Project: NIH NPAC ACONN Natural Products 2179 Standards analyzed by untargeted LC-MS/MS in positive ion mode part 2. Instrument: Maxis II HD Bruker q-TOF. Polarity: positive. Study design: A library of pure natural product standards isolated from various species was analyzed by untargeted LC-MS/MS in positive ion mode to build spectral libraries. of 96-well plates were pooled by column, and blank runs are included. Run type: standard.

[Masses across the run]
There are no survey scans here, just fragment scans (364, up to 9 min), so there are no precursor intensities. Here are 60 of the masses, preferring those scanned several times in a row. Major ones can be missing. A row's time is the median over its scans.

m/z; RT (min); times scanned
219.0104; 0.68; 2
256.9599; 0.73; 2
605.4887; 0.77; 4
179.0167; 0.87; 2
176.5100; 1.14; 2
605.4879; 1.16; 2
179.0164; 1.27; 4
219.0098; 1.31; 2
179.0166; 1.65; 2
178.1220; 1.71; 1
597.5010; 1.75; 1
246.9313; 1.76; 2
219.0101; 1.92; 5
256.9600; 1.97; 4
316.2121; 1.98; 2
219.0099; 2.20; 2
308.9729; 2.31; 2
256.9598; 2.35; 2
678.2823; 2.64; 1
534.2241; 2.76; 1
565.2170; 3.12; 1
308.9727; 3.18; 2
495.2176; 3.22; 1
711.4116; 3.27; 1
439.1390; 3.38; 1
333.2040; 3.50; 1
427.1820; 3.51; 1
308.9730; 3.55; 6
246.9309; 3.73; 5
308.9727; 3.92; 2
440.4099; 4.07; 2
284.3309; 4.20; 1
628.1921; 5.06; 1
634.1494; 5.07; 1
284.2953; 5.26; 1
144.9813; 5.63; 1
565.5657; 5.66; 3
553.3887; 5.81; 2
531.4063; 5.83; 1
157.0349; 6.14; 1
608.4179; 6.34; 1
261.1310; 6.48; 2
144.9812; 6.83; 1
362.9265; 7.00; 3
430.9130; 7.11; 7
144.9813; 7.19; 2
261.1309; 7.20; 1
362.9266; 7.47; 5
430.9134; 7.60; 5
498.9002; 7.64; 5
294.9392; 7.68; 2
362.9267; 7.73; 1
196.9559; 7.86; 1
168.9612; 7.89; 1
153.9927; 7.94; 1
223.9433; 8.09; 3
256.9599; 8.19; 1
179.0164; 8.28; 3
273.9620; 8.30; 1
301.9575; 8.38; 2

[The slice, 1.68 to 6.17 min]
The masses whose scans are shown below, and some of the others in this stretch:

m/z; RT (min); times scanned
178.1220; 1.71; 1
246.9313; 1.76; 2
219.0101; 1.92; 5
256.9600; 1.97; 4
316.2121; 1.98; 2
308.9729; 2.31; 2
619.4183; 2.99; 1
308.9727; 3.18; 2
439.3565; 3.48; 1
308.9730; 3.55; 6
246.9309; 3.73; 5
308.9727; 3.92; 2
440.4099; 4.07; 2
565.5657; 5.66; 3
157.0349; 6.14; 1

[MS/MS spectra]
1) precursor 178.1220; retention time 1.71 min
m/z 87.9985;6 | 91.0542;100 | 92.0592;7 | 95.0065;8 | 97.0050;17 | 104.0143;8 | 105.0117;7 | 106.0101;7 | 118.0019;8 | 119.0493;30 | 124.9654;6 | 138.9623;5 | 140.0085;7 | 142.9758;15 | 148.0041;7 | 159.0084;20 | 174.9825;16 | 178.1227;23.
Ion formula C11H16NO+; adduct and structure open. (p = 0.90)

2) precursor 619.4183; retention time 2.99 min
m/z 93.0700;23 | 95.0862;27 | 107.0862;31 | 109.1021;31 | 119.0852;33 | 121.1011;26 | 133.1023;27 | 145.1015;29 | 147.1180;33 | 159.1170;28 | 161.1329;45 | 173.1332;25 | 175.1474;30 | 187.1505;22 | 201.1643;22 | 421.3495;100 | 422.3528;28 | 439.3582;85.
Ion formula C36H59O8+; adduct and structure open. (p = 0.98)

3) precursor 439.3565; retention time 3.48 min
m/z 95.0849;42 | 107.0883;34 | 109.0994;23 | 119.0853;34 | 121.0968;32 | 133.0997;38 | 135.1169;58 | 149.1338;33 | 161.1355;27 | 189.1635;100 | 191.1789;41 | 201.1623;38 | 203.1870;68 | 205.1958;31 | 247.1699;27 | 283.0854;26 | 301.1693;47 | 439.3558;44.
Ion formula C30H47O2+; adduct and structure open. (p = 0.99)

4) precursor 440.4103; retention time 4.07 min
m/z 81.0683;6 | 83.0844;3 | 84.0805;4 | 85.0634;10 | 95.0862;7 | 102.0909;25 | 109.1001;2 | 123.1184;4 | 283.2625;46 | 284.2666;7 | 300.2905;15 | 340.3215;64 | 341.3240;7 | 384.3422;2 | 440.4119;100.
Likely formula C27H53NO3 ([M+H]+, ion C27H54NO3+). (p = 0.94).
Ranked candidates for C27H53NO3 [M+H]+:
0.20 CCCCCCCCCCCCCCCC(=O)OCCN1C(C)(C)CC(O)CC1(C)C (in silico)
0.80 not listed

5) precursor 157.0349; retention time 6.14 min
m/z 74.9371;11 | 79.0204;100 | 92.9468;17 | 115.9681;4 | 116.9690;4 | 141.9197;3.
Ion formula C4H13O2S2+; adduct and structure open. (p = 0.99)

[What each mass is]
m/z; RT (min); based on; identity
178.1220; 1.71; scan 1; C11H16NO+
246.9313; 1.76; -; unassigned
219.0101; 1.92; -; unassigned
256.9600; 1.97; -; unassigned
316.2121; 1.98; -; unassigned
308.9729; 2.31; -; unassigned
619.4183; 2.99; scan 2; C36H59O8+
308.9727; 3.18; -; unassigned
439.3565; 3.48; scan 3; C30H47O2+
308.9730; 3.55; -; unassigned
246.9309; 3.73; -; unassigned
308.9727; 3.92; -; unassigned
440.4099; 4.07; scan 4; probably C27H53NO3 [M+H]+
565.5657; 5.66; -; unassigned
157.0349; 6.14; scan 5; C4H13O2S2+